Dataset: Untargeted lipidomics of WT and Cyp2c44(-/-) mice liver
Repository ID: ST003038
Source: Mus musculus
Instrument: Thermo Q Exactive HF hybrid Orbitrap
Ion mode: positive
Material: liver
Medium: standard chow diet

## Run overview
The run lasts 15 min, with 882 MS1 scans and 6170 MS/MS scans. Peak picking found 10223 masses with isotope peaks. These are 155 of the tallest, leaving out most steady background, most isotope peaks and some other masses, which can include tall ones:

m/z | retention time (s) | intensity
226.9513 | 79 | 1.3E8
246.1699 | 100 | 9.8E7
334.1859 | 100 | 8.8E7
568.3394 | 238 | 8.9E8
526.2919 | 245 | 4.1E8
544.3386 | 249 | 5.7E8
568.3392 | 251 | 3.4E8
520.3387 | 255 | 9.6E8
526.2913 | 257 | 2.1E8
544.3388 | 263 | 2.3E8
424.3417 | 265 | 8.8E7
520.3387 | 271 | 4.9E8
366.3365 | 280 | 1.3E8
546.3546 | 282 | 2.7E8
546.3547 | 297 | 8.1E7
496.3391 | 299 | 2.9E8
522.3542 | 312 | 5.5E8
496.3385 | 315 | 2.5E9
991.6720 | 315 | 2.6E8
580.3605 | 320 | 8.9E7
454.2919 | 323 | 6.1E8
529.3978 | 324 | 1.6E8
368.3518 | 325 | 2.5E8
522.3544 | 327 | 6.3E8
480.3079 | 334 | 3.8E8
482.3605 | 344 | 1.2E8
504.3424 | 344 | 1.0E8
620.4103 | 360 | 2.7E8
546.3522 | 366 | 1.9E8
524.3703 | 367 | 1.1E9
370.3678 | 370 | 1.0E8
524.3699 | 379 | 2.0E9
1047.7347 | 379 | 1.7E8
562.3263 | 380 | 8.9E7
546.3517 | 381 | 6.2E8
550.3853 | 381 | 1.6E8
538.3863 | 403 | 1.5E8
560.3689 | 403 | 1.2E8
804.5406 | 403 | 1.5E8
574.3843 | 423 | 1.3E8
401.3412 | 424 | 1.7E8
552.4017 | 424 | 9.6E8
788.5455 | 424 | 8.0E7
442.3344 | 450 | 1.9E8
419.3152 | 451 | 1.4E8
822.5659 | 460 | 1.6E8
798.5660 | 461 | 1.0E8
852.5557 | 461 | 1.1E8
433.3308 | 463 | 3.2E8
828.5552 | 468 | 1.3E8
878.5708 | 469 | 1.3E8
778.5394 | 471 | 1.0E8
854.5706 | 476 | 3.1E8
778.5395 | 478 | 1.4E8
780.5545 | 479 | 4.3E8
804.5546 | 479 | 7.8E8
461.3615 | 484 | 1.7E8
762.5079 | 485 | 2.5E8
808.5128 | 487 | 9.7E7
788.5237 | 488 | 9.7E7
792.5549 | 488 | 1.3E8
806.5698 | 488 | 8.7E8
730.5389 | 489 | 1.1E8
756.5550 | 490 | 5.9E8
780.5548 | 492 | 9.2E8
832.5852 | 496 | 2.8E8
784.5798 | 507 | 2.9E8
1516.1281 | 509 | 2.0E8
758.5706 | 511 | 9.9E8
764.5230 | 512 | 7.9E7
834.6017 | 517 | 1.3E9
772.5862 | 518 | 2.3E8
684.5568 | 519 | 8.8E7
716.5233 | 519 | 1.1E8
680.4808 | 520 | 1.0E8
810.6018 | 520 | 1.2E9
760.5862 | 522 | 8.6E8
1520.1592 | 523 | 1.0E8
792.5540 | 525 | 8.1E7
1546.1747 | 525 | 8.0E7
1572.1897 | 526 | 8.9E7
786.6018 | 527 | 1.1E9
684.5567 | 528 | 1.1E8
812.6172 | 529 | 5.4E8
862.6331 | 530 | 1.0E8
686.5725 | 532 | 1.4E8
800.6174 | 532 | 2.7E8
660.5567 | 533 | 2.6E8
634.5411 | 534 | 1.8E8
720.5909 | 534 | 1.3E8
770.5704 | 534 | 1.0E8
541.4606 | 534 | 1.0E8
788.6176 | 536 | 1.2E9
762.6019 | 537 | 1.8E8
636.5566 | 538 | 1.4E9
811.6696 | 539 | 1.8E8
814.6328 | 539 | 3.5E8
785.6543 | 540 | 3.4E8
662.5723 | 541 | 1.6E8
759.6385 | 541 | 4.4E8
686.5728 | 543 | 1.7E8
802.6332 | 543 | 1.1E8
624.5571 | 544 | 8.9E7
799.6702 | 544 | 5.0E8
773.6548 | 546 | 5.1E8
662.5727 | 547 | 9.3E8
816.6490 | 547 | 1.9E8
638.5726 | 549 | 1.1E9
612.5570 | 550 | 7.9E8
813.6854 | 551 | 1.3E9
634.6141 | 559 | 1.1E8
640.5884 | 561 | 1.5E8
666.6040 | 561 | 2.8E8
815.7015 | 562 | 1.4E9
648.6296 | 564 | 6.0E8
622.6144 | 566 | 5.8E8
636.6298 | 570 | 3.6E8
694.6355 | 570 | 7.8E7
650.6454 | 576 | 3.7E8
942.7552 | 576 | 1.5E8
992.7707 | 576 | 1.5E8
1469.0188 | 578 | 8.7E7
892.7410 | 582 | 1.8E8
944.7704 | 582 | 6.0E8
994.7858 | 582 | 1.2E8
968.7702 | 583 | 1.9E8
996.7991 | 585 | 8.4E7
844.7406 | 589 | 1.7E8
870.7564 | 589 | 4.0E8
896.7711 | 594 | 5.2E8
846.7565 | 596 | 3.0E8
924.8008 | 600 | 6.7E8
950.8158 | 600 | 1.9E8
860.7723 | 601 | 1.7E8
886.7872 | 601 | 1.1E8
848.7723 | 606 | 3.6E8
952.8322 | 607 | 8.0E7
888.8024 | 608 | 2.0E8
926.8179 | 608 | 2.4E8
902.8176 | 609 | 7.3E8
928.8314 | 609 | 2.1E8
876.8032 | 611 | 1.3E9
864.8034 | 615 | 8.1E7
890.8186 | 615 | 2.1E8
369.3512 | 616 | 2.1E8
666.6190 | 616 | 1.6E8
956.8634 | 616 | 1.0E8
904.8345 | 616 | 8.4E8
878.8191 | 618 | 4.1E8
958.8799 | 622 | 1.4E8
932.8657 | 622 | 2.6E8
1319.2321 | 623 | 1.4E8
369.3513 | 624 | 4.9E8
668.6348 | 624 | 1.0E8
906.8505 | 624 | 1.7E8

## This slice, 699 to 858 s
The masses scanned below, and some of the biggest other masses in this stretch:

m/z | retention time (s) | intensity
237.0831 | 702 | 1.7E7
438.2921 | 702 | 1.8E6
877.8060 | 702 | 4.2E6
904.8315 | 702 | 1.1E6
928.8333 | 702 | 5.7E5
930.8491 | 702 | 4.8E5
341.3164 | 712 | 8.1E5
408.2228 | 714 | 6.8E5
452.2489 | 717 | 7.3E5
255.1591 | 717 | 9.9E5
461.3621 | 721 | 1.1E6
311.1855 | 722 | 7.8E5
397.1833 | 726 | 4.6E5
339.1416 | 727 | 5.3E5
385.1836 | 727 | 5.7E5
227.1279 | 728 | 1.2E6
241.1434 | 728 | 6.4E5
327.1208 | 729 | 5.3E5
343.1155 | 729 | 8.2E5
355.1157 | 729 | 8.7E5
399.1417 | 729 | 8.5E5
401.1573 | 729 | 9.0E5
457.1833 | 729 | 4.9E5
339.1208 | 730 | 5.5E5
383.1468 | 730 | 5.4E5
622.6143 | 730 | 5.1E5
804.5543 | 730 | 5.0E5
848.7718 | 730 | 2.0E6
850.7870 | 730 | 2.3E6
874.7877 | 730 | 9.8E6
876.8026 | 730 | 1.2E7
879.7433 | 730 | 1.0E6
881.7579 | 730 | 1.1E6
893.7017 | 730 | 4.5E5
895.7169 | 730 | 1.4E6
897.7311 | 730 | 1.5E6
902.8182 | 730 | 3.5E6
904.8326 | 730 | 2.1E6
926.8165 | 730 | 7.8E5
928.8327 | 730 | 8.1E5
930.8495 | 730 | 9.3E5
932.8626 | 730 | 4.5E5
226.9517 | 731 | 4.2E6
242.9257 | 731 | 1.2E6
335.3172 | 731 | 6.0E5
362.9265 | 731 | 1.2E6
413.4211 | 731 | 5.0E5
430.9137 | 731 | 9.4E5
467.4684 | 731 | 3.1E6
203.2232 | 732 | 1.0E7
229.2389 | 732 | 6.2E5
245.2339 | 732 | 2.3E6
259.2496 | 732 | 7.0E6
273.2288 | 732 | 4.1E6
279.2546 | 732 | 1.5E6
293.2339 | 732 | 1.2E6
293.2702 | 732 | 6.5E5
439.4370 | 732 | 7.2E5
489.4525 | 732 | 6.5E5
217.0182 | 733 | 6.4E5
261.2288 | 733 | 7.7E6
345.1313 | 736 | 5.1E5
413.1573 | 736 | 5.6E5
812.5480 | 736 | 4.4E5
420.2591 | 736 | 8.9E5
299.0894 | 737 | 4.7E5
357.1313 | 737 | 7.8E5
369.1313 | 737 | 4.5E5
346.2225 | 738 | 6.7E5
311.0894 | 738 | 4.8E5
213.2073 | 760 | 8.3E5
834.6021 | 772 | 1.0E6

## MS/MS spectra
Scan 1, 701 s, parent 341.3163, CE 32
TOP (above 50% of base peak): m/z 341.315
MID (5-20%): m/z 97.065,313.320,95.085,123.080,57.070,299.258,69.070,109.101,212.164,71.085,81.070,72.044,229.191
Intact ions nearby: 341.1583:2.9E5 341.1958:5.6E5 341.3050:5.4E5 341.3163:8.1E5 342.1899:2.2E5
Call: Tentative composition C20H41N2O2+. The call may need more than this one scan. The spectrum may be mixed.
Structure candidates for C20H40N2O2 [M+H]+, most likely first:
  0.10 CCCCCCCCCCCCCCCC(=O)NCCCC(N)=O (in silico)
  0.90 something else
Peak formulas, by exact mass:
  m/z 341.315 C20H41N2O2+ (precursor)
  m/z 313.320 C19H41N2O+ (loss of CO)
  m/z 229.191 C12H25N2O2+ (loss of C8H16)
  m/z 212.164 C12H22NO2+ (loss of C8H19N)
  m/z 109.101 C8H13+
  m/z 97.065 C6H9O+
  m/z 95.085 C7H11+
  m/z 81.070 C6H9+
  m/z 72.044 C3H6NO+
  m/z 71.085 C5H11+
  m/z 69.070 C5H9+
  m/z 57.070 C4H9+

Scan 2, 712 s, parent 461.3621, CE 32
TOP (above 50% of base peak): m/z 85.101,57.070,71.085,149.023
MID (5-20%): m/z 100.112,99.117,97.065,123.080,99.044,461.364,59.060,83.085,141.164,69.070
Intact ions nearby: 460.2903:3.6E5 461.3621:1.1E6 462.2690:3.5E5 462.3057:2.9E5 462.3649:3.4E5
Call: Tentatively CC(C)CCCCCCCCOC(=O)c1ccccc1C(=O)OCCCCCCCC(C)C or a related isomer (C29H48O4, [M+H]+). Class: Benzene and substituted derivatives.
Structure candidates for C29H48O4 [M+H]+, most likely first:
  0.09 CC(C)CCCCCCCCOC(=O)c1ccccc1C(=O)OCCCCCCCC(C)C
  0.08 1-O-decyl 2-O-undecyl benzene-1,2-dicarboxylate, CCCCCCCCCCCOC(=O)c1ccccc1C(=O)OCCCCCCCCCC
  0.05 CC(C)CCCCCCCCCCOC(=O)c1ccccc1C(=O)OCCCCCC(C)C
  0.04 1-O-decyl 2-O-(9-methyldecyl) benzene-1,2-dicarboxylate, CCCCCCCCCCOC(=O)c1ccccc1C(=O)OCCCCCCCCC(C)C
  0.03 2-O-(8-methylnonyl) 1-O-undecyl benzene-1,2-dicarboxylate, CCCCCCCCCCCOC(=O)c1ccccc1C(=O)OCCCCCCCC(C)C
  0.71 something else
Peak formulas, by exact mass:
  m/z 461.364 C29H49O4+ (precursor)
  m/z 149.023 C8H5O3+
  m/z 141.164 C10H21+
  m/z 99.117 C7H15+
  m/z 99.044 C5H7O2+
  m/z 97.065 C6H9O+
  m/z 85.101 C6H13+
  m/z 83.085 C6H11+
  m/z 71.085 C5H11+
  m/z 69.070 C5H9+
  m/z 57.070 C4H9+

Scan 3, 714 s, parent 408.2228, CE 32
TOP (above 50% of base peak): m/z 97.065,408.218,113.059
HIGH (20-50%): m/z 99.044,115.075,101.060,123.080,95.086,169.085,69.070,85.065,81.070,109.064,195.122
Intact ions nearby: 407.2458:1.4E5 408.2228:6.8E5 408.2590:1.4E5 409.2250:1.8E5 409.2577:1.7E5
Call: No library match. Formula candidates: C18H34NO9+, score 0.63. If C18H34NO9+: fragments: 195.122 C8H19O5+, 169.085 C9H13O3+, 115.075 C6H11O2+, 113.059 C6H9O2+, 109.064 C7H9O+, 101.060 C5H9O2+, 99.044 C5H7O2+, 97.065 C6H9O+, 95.086 C7H11+, 85.065 C5H9O+, 81.070 C6H9+, 69.070 C5H9+.

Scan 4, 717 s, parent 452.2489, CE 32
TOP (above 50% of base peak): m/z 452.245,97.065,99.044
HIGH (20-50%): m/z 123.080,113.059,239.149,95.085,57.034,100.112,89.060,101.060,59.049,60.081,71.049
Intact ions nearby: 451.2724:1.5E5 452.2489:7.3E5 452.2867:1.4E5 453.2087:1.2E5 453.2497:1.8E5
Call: Tentative composition C20H38NO10+. The call may need more than this one scan.
Peak formulas, by exact mass:
  m/z 452.245 C20H38NO10+ (precursor)
  m/z 239.149 C10H23O6+
  m/z 113.059 C6H9O2+
  m/z 101.060 C5H9O2+
  m/z 99.044 C5H7O2+
  m/z 97.065 C6H9O+
  m/z 95.085 C7H11+
  m/z 89.060 C4H9O2+
  m/z 71.049 C4H7O+
  m/z 59.049 C3H7O+
  m/z 57.034 C3H5O+

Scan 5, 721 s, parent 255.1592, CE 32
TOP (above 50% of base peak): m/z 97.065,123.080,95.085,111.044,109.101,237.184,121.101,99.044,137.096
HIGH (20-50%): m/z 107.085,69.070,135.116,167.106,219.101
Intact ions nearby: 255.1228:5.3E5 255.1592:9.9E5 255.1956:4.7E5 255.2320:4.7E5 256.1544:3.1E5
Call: Ion C14H23O4+, likely [M+H]+ of C14H22O4; structure open. The spectrum may be mixed.
Peak formulas, by exact mass:
  m/z 167.106 C10H15O2+ (loss of C4H8O2)
  m/z 137.096 C9H13O+ (loss of C5H10O3)
  m/z 135.116 C10H15+ (loss of C4H8O4)
  m/z 111.044 C6H7O2+ (loss of C8H16O2)
  m/z 109.101 C8H13+ (loss of C6H10O4)
  m/z 107.085 C8H11+ (loss of C6H12O4)
  m/z 99.044 C5H7O2+ (loss of C9H16O2)
  m/z 97.065 C6H9O+ (loss of C8H14O3)
  m/z 95.085 C7H11+ (loss of C7H12O4)
  m/z 69.070 C5H9+ (loss of C9H14O4)

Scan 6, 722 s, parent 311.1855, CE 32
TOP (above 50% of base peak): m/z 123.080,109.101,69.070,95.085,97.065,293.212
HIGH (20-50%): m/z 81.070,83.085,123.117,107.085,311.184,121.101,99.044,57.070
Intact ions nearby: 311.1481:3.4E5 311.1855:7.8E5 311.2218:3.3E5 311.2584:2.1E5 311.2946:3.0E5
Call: Tentative composition C13H28KN4O2+. Another ion of the same compound would help confirm this. The spectrum may be mixed.
Peak formulas, by exact mass:
  m/z 311.184 C13H28KN4O2+ (precursor)
  m/z 109.101 C8H13+
  m/z 107.085 C8H11+
  m/z 99.044 C5H7O2+
  m/z 97.065 C6H9O+
  m/z 95.085 C7H11+
  m/z 83.085 C6H11+
  m/z 81.070 C6H9+
  m/z 69.070 C5H9+
  m/z 57.070 C4H9+

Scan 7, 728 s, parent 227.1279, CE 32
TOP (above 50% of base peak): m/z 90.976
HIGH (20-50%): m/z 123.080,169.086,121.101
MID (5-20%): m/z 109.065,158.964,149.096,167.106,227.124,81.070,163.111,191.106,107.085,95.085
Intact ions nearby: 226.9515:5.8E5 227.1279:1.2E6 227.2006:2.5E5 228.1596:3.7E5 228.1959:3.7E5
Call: Ion C12H19O4+, likely [M+H]+ of C12H18O4; structure open. The spectrum may be mixed.
Peak formulas, by exact mass:
  m/z 191.106 C12H15O2+ (loss of 2 H2O)
  m/z 169.086 C9H13O3+ (loss of C3H6O)
  m/z 167.106 C10H15O2+ (loss of C2H4O2)
  m/z 163.111 C11H15O+ (loss of CH2O2 + H2O)
  m/z 149.096 C10H13O+ (loss of C2H6O3)
  m/z 109.065 C7H9O+ (loss of C5H10O3)
  m/z 107.085 C8H11+ (loss of C4H8O4)
  m/z 95.085 C7H11+ (loss of C5H8O4)
  m/z 81.070 C6H9+ (loss of C6H10O4)

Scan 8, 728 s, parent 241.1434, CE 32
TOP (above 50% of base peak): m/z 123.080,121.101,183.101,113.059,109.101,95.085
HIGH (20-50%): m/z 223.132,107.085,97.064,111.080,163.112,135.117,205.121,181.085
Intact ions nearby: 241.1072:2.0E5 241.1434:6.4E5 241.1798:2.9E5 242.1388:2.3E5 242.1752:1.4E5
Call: Ion C13H21O4+, likely [M+H]+ of C13H20O4; structure open. The spectrum may be mixed.
Peak formulas, by exact mass:
  m/z 223.132 C13H19O3+ (loss of H2O)
  m/z 205.121 C13H17O2+ (loss of 2 H2O)
  m/z 183.101 C10H15O3+ (loss of C3H6O)
  m/z 181.085 C10H13O3+ (loss of C3H8O)
  m/z 163.112 C11H15O+ (loss of C2H6O3)
  m/z 135.117 C10H15+ (loss of C3H6O4)
  m/z 113.059 C6H9O2+ (loss of C7H12O2)
  m/z 111.080 C7H11O+ (loss of C6H10O3)
  m/z 109.101 C8H13+ (loss of C5H8O4)
  m/z 107.085 C8H11+ (loss of C5H10O4)
  m/z 97.064 C6H9O+ (loss of C7H12O3)
  m/z 95.085 C7H11+ (loss of C6H10O4)

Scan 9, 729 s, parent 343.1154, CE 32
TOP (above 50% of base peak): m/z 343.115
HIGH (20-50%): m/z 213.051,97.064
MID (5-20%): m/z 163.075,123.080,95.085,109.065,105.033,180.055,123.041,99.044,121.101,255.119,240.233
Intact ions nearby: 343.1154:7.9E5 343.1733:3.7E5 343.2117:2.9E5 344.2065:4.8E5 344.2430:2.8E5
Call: Ion C14H24KO7+, likely [M+K]+ of C14H24O7; structure open. Another ion of the same compound would help confirm this. The spectrum may be mixed.
Peak formulas, by exact mass:
  m/z 343.115 C14H24KO7+ (precursor)
  m/z 213.051 C8H14KO4+ (loss of C6H10O3)
  m/z 163.075 C10H11O2+
  m/z 109.065 C7H9O+
  m/z 105.033 C7H5O+
  m/z 99.044 C5H7O2+
  m/z 97.064 C6H9O+
  m/z 95.085 C7H11+

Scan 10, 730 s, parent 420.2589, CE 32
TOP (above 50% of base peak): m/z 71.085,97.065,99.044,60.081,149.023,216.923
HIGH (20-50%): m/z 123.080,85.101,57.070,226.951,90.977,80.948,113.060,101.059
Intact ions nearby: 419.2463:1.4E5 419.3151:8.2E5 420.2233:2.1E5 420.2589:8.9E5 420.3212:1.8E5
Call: Tentative composition C20H38NO8+.
Peak formulas, by exact mass:
  m/z 149.023 C8H5O3+
  m/z 113.060 C6H9O2+
  m/z 101.059 C5H9O2+
  m/z 99.044 C5H7O2+
  m/z 97.065 C6H9O+
  m/z 85.101 C6H13+
  m/z 71.085 C5H11+
  m/z 57.070 C4H9+

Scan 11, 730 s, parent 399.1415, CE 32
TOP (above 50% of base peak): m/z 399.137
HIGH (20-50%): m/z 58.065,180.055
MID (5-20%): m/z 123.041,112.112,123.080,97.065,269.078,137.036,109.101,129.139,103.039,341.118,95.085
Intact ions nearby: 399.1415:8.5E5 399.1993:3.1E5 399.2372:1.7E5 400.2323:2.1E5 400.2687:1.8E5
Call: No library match. Formula: undetermined. Fragments with one fitting formula: 129.139 C7H17N2+, 112.112 C7H14N+, 109.101 C8H13+, 103.039 C4H7O3+, 95.085 C7H11+, 58.065 C3H8N+.

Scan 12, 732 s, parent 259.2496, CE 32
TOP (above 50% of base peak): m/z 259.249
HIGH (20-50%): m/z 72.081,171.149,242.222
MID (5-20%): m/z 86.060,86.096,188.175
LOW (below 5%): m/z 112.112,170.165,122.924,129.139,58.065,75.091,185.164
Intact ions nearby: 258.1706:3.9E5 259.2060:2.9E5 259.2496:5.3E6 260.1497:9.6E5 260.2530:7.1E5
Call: Ion C13H31N4O+, likely [M+H]+ of C13H30N4O; structure open. Class: Carboxylic acids and derivatives.
Structure candidates for C13H30N4O [M+H]+, most likely first:
  0.21 2-amino-N-[3-(4-aminobutylamino)propyl]-4-methylpentanamide, CC(C)CC(N)C(=O)NCCCNCCCCN
  0.10 CCC(C)C(N)C(=O)NCCCNCCCCN (in silico)
  0.69 something else
Peak formulas, by exact mass:
  m/z 259.249 C13H31N4O+ (precursor)
  m/z 242.222 C13H28N3O+ (loss of NH3)
  m/z 188.175 C9H22N3O+ (loss of C4H9N)
  m/z 171.149 C9H19N2O+ (loss of C4H12N2)
  m/z 170.165 C9H20N3+ (loss of C4H11NO)
  m/z 129.139 C7H17N2+ (loss of C6H14N2O)
  m/z 112.112 C7H14N+ (loss of C6H17N3O)
  m/z 86.096 C5H12N+ (loss of C8H19N3O)
  m/z 86.060 C4H8NO+ (loss of C9H23N3)
  m/z 72.081 C4H10N+ (loss of C9H21N3O)

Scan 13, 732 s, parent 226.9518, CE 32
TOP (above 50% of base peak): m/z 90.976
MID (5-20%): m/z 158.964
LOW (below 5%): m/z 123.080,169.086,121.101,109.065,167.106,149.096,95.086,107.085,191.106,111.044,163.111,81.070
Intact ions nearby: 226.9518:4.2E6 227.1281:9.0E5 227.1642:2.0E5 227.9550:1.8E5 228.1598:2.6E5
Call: Likely salt cluster ion.

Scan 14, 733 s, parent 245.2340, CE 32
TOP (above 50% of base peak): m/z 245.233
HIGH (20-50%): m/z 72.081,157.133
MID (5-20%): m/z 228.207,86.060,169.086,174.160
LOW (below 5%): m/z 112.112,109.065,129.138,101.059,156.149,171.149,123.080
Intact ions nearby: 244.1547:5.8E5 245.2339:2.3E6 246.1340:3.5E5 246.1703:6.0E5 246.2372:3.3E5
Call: Level 3: related to the [M+H]+ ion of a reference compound, CCCC(=O)NCCCCNCCCN, with +CH3N (+29.0265 Da). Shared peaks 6, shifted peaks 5. Ion C12H29N4O+, neutral C12H28N4O. The scaffold is a hypothesis.
Peak formulas, by exact mass:
  m/z 245.233 C12H29N4O+ (precursor)
  m/z 228.207 C12H26N3O+ (loss of NH3)
  m/z 174.160 C8H20N3O+ (loss of C4H9N)
  m/z 171.149 C9H19N2O+ (loss of C3H10N2)
  m/z 157.133 C8H17N2O+ (loss of C4H12N2)
  m/z 129.138 C7H17N2+ (loss of C5H12N2O)
  m/z 112.112 C7H14N+ (loss of C5H15N3O)
  m/z 72.081 C4H10N+ (loss of C8H19N3O)

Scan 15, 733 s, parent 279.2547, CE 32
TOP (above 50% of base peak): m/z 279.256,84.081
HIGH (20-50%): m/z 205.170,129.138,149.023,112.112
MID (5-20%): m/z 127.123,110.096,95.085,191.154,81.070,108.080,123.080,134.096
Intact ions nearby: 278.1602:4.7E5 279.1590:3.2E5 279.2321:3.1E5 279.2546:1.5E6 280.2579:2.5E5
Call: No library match. Formula candidates: C16H31N4+, score 0.28. Fragments with one fitting formula: 134.096 C9H12N+, 129.138 C7H17N2+, 127.123 C7H15N2+, 112.112 C7H14N+, 110.096 C7H12N+, 108.080 C7H10N+, 84.081 C5H10N+. Commonly read as 84.081 (lysine or pipecolate immonium), though other structures fit.

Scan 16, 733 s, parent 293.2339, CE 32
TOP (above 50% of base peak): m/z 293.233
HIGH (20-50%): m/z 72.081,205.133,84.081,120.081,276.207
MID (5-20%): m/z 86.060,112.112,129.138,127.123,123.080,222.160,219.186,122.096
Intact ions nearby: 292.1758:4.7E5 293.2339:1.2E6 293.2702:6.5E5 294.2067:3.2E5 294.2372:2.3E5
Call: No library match. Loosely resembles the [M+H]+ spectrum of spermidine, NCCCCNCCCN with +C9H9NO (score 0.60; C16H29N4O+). Formula candidates: C16H29N4O+, score 0.94. The first would be C16H28N4O as [M+H]+. If C16H29N4O+: assigned product ions: 276.207 C16H26N3O+, 222.160 C12H20N3O+, 219.186 C14H23N2+, 205.133 C12H17N2O+, 129.138 C7H17N2+, 127.123 C7H15N2+, 122.096 C8H12N+, 120.081 C8H10N+, 112.112 C7H14N+, 86.060 C4H8NO+, 84.081 C5H10N+, 72.081 C4H10N+. Losses from the precursor: NH3 to 276.207. The spectrum may be mixed.

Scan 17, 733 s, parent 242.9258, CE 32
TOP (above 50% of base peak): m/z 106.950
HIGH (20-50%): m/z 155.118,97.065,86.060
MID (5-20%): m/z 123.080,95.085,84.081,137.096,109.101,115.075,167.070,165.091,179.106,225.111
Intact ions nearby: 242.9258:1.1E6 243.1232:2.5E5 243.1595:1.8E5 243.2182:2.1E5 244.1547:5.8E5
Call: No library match. Formula: undetermined.

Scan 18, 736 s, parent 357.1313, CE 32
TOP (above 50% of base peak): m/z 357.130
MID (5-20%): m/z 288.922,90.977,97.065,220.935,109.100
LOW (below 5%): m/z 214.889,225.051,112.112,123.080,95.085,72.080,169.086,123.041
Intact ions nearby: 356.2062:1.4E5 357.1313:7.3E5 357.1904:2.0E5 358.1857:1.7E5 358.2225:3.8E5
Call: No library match. Formula: undetermined. Fragments with one fitting formula: 112.112 C7H14N+, 109.100 C8H13+, 95.085 C7H11+, 72.080 C4H10N+.

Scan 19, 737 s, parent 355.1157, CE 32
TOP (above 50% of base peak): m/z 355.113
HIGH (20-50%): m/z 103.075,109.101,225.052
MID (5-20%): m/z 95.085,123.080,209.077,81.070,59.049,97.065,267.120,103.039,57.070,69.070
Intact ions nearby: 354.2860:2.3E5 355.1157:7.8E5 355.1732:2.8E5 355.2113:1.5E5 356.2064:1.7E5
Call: Ion C15H24KO7+, likely [M+K]+ of C15H24O7; structure open. Another ion of the same compound would help confirm this. The spectrum may be mixed.
Peak formulas, by exact mass:
  m/z 355.113 C15H24KO7+ (precursor)
  m/z 225.052 C9H14KO4+ (loss of C6H10O3)
  m/z 109.101 C8H13+
  m/z 103.075 C5H11O2+
  m/z 103.039 C4H7O3+
  m/z 97.065 C6H9O+
  m/z 95.085 C7H11+
  m/z 81.070 C6H9+
  m/z 69.070 C5H9+
  m/z 59.049 C3H7O+
  m/z 57.070 C4H9+

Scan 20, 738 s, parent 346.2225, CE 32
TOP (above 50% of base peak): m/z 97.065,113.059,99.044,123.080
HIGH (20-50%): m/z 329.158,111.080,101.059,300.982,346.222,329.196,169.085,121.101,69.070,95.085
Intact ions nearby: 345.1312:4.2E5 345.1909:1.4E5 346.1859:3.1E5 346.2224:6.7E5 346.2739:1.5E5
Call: Ion C17H32NO6+, likely [M+NH4]+ of C17H28O6; structure open. The spectrum may be mixed.
Peak formulas, by exact mass:
  m/z 346.222 C17H32NO6+ (precursor)
  m/z 329.196 C17H29O6+ (loss of NH3)
  m/z 169.085 C9H13O3+ (loss of C8H19NO3)
  m/z 113.059 C6H9O2+
  m/z 111.080 C7H11O+
  m/z 101.059 C5H9O2+
  m/z 99.044 C5H7O2+
  m/z 97.065 C6H9O+
  m/z 95.085 C7H11+
  m/z 69.070 C5H9+

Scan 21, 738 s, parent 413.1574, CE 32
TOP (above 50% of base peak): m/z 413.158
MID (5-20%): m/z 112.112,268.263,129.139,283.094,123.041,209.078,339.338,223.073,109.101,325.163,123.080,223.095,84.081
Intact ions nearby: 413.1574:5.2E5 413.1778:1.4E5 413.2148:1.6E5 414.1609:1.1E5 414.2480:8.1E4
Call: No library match. Formula: undetermined. Fragments with one fitting formula: 129.139 C7H17N2+, 112.112 C7H14N+, 109.101 C8H13+, 84.081 C5H10N+. Commonly read as 84.081 (lysine or pipecolate immonium), though other structures fit. The spectrum may be mixed.

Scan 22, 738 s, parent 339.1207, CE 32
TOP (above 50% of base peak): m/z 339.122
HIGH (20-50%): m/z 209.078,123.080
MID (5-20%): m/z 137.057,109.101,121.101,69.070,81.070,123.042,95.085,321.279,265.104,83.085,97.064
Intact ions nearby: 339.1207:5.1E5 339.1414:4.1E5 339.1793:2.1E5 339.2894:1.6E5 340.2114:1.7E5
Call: Ion C15H24KO6+, likely [M+K]+ of C15H24O6; structure open. Another ion of the same compound would help confirm this. The spectrum may be mixed.
Peak formulas, by exact mass:
  m/z 339.122 C15H24KO6+ (precursor)
  m/z 109.101 C8H13+
  m/z 97.064 C6H9O+
  m/z 95.085 C7H11+
  m/z 83.085 C6H11+
  m/z 81.070 C6H9+
  m/z 69.070 C5H9+

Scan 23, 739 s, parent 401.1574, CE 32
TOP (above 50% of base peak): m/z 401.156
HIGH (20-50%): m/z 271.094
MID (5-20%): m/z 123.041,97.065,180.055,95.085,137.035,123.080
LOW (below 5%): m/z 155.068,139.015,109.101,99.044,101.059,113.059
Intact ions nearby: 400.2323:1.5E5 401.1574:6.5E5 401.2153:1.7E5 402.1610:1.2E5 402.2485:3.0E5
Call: Tentative composition C20H26NaO7+.
Peak formulas, by exact mass:
  m/z 401.156 C20H26NaO7+ (precursor)
  m/z 180.055 C11H9NaO+•
  m/z 155.068 C6H12NaO3+
  m/z 123.041 C5H8NaO2+
  m/z 113.059 C6H9O2+
  m/z 109.101 C8H13+
  m/z 101.059 C5H9O2+
  m/z 99.044 C5H7O2+
  m/z 97.065 C6H9O+
  m/z 95.085 C7H11+

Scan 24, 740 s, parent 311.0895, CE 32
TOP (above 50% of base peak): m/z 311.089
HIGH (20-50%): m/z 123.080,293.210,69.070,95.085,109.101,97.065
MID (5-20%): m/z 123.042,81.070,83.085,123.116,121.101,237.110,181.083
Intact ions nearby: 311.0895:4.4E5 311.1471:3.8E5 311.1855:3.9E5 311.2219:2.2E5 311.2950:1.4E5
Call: Ion C13H20KO6+, likely [M+K]+ of C13H20O6; structure open. Another ion of the same compound would help confirm this. The spectrum may be mixed.
Peak formulas, by exact mass:
  m/z 311.089 C13H20KO6+ (precursor)
  m/z 237.110 C13H17O4+
  m/z 109.101 C8H13+
  m/z 97.065 C6H9O+
  m/z 95.085 C7H11+
  m/z 83.085 C6H11+
  m/z 81.070 C6H9+
  m/z 69.070 C5H9+

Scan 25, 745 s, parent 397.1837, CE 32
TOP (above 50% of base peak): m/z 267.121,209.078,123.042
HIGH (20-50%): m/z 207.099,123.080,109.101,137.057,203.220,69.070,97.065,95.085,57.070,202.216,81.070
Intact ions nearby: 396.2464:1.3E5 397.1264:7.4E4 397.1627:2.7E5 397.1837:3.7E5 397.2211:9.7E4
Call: Ion C18H30NaO8+, likely [M+Na]+ of C18H30O8; structure open. The spectrum may be mixed.
Peak formulas, by exact mass:
  m/z 209.078 C9H14NaO4+ (loss of C9H16O4)
  m/z 207.099 C10H16NaO3+ (loss of C8H14O5)
  m/z 137.057 C6H10NaO2+
  m/z 123.042 C5H8NaO2+
  m/z 109.101 C8H13+
  m/z 97.065 C6H9O+
  m/z 95.085 C7H11+
  m/z 81.070 C6H9+
  m/z 69.070 C5H9+
  m/z 57.070 C4H9+

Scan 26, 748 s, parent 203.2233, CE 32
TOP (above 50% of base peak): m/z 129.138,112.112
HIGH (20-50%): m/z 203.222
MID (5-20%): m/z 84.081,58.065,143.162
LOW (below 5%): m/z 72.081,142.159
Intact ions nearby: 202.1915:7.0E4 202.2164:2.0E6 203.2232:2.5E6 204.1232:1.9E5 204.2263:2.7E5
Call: Ion C10H27N4+, likely [M+H]+ of C10H26N4; structure open. Class: Organonitrogen compounds.
Peak formulas, by exact mass:
  m/z 203.222 C10H27N4+ (precursor)
  m/z 129.138 C7H17N2+ (loss of C3H10N2)
  m/z 84.081 C5H10N+
  m/z 58.065 C3H8N+ (loss of C7H19N3)

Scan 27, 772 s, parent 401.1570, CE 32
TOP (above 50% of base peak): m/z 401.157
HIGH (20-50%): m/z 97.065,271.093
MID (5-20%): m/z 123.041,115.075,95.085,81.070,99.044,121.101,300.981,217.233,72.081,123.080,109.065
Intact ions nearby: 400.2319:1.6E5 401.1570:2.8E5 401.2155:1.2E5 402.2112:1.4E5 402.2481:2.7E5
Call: Ion C17H30KO8+, likely [M+K]+ of C17H30O8; structure open. Another ion of the same compound would help confirm this.
Peak formulas, by exact mass:
  m/z 401.157 C17H30KO8+ (precursor)
  m/z 271.093 C11H20KO5+ (loss of C6H10O3)
  m/z 115.075 C6H11O2+
  m/z 109.065 C7H9O+
  m/z 99.044 C5H7O2+
  m/z 97.065 C6H9O+
  m/z 95.085 C7H11+
  m/z 81.070 C6H9+

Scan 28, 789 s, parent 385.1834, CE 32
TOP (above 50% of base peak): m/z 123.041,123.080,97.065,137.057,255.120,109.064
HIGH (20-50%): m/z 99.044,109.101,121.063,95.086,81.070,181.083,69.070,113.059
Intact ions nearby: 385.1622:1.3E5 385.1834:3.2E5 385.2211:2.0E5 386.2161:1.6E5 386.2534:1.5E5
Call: This mass peaks at the same time as that of scan 27, and together they fit one molecule, C17H30O8, as [M+K]+ there and [M+Na]+ here. Without that clue: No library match. Formula candidates: C17H30NaO8+, score 0.21. Fragments with one fitting formula: 109.101 C8H13+, 95.086 C7H11+, 81.070 C6H9+, 69.070 C5H9+. The spectrum may be mixed.

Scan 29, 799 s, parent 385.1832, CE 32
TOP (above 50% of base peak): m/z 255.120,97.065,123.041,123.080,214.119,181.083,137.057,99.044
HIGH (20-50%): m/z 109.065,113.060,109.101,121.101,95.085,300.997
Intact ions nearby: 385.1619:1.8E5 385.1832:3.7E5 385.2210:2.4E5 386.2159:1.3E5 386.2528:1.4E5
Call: This mass peaks at the same time as that of scan 27, and the two masses fit one molecule, C17H30O8, as [M+K]+ there and [M+Na]+ here. From this scan alone: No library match. Formula candidates: C17H30NaO8+, score 0.19. Fragments with one fitting formula: 109.101 C8H13+, 95.085 C7H11+. The spectrum may be mixed.

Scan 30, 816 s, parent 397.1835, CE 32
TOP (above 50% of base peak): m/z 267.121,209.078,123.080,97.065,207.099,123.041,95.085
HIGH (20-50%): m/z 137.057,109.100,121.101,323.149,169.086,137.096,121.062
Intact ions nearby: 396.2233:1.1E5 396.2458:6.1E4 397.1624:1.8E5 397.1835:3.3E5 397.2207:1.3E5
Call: Ion C18H30NaO8+, likely [M+Na]+ of C18H30O8; structure open. A better scan would help confirm this. The spectrum may be mixed.
Peak formulas, by exact mass:
  m/z 323.149 C17H23O6+
  m/z 209.078 C9H14NaO4+ (loss of C9H16O4)
  m/z 207.099 C10H16NaO3+ (loss of C8H14O5)
  m/z 169.086 C9H13O3+
  m/z 137.096 C9H13O+
  m/z 137.057 C6H10NaO2+
  m/z 123.041 C5H8NaO2+
  m/z 121.062 C6H10NaO+
  m/z 109.100 C8H13+
  m/z 97.065 C6H9O+
  m/z 95.085 C7H11+

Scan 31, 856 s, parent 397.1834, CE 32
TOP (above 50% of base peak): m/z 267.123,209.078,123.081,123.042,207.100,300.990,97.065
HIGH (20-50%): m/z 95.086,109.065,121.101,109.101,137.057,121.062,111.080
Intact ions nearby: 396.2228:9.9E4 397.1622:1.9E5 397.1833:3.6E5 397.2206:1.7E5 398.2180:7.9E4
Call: Ion C18H30NaO8+, likely [M+Na]+ of C18H30O8; structure open. A better scan would help confirm this. The spectrum may be mixed.
Peak formulas, by exact mass:
  m/z 267.123 C14H19O5+
  m/z 209.078 C9H14NaO4+ (loss of C9H16O4)
  m/z 207.100 C10H16NaO3+ (loss of C8H14O5)
  m/z 137.057 C6H10NaO2+
  m/z 123.042 C5H8NaO2+
  m/z 121.062 C6H10NaO+
  m/z 111.080 C7H11O+
  m/z 109.101 C8H13+
  m/z 109.065 C7H9O+
  m/z 97.065 C6H9O+
  m/z 95.086 C7H11+

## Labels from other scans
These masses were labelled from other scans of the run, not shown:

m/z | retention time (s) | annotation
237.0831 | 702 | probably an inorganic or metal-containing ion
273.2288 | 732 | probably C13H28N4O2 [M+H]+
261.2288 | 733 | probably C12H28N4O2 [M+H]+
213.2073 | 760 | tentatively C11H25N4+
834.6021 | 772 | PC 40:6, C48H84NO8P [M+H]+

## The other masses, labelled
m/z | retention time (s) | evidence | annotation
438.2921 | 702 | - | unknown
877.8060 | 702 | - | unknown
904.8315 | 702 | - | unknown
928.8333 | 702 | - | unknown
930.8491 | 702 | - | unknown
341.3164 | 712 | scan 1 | tentatively C20H41N2O2+ (the spectrum may be mixed)
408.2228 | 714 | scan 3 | unknown
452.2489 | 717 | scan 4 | tentatively C20H38NO10+
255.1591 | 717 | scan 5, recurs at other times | probably C14H22O4 [M+H]+ (the spectrum may be mixed) (perhaps background, or a peak's tail)
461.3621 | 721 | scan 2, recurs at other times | tentatively CC(C)CCCCCCCCOC(=O)c1ccccc1C(=O)OCCCCCCCC(C)C or an isomer, C29H48O4 [M+H]+, usually a lab contaminant (perhaps background, or a peak's tail)
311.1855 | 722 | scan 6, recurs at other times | tentatively C13H28KN4O2+ (the spectrum may be mixed) (perhaps background, or a peak's tail)
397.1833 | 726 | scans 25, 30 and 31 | probably C18H30O8 [M+Na]+ (the spectrum may be mixed)
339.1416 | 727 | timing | probably [M+Na]+ of the molecule that gives 355.1157 (C15H24O7)
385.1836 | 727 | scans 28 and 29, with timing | probably [M+Na]+ of the molecule that gives 401.1573 (C17H30O8)
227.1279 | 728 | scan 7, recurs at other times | probably C12H18O4 [M+H]+ (the spectrum may be mixed) (perhaps background, or a peak's tail)
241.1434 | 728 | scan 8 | probably C13H20O4 [M+H]+ (the spectrum may be mixed)
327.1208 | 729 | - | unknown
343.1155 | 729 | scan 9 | probably C14H24O7 [M+K]+ (the spectrum may be mixed)
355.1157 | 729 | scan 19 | probably C15H24O7 [M+K]+ (the spectrum may be mixed)
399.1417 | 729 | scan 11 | unknown
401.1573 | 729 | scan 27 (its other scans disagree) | probably C17H30O8 [M+K]+
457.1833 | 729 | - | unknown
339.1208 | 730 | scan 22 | probably C15H24O6 [M+K]+ (the spectrum may be mixed)
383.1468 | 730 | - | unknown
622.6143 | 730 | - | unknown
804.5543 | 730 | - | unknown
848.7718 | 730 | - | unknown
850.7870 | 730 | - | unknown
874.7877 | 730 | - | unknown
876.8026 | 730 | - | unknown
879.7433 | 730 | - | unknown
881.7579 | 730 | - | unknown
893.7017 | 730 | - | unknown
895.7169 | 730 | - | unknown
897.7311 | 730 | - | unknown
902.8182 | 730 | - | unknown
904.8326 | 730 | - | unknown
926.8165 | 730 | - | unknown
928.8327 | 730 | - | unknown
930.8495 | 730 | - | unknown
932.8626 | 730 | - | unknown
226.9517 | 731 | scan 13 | probably a salt cluster ion
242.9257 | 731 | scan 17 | unknown
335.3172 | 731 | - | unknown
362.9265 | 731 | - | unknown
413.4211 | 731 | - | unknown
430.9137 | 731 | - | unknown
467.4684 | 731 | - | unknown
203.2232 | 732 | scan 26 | probably C10H26N4 [M+H]+
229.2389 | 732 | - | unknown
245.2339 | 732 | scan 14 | probably C12H28N4O [M+H]+
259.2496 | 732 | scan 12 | probably C13H30N4O [M+H]+
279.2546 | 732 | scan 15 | unknown
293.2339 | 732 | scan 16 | unknown
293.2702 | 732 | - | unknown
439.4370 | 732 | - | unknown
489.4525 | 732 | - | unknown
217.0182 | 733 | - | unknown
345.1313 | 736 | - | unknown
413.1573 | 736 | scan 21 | unknown
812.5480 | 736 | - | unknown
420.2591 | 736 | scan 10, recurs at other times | tentatively C20H38NO8+ (perhaps background, or a peak's tail)
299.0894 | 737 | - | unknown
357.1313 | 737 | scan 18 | unknown
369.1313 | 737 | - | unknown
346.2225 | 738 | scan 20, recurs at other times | probably C17H28O6 [M+NH4]+ (the spectrum may be mixed) (perhaps background, or a peak's tail)
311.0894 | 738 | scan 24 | probably C13H20O6 [M+K]+ (the spectrum may be mixed)

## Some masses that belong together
- At 729 s, 2 masses probably come from one molecule, C17H30O8: 401.1573 [M+K]+ and 385.1836 [M+Na]+.
- At 729 s, 2 masses probably come from one molecule, C15H24O7: 355.1157 [M+K]+ and 339.1416 [M+Na]+.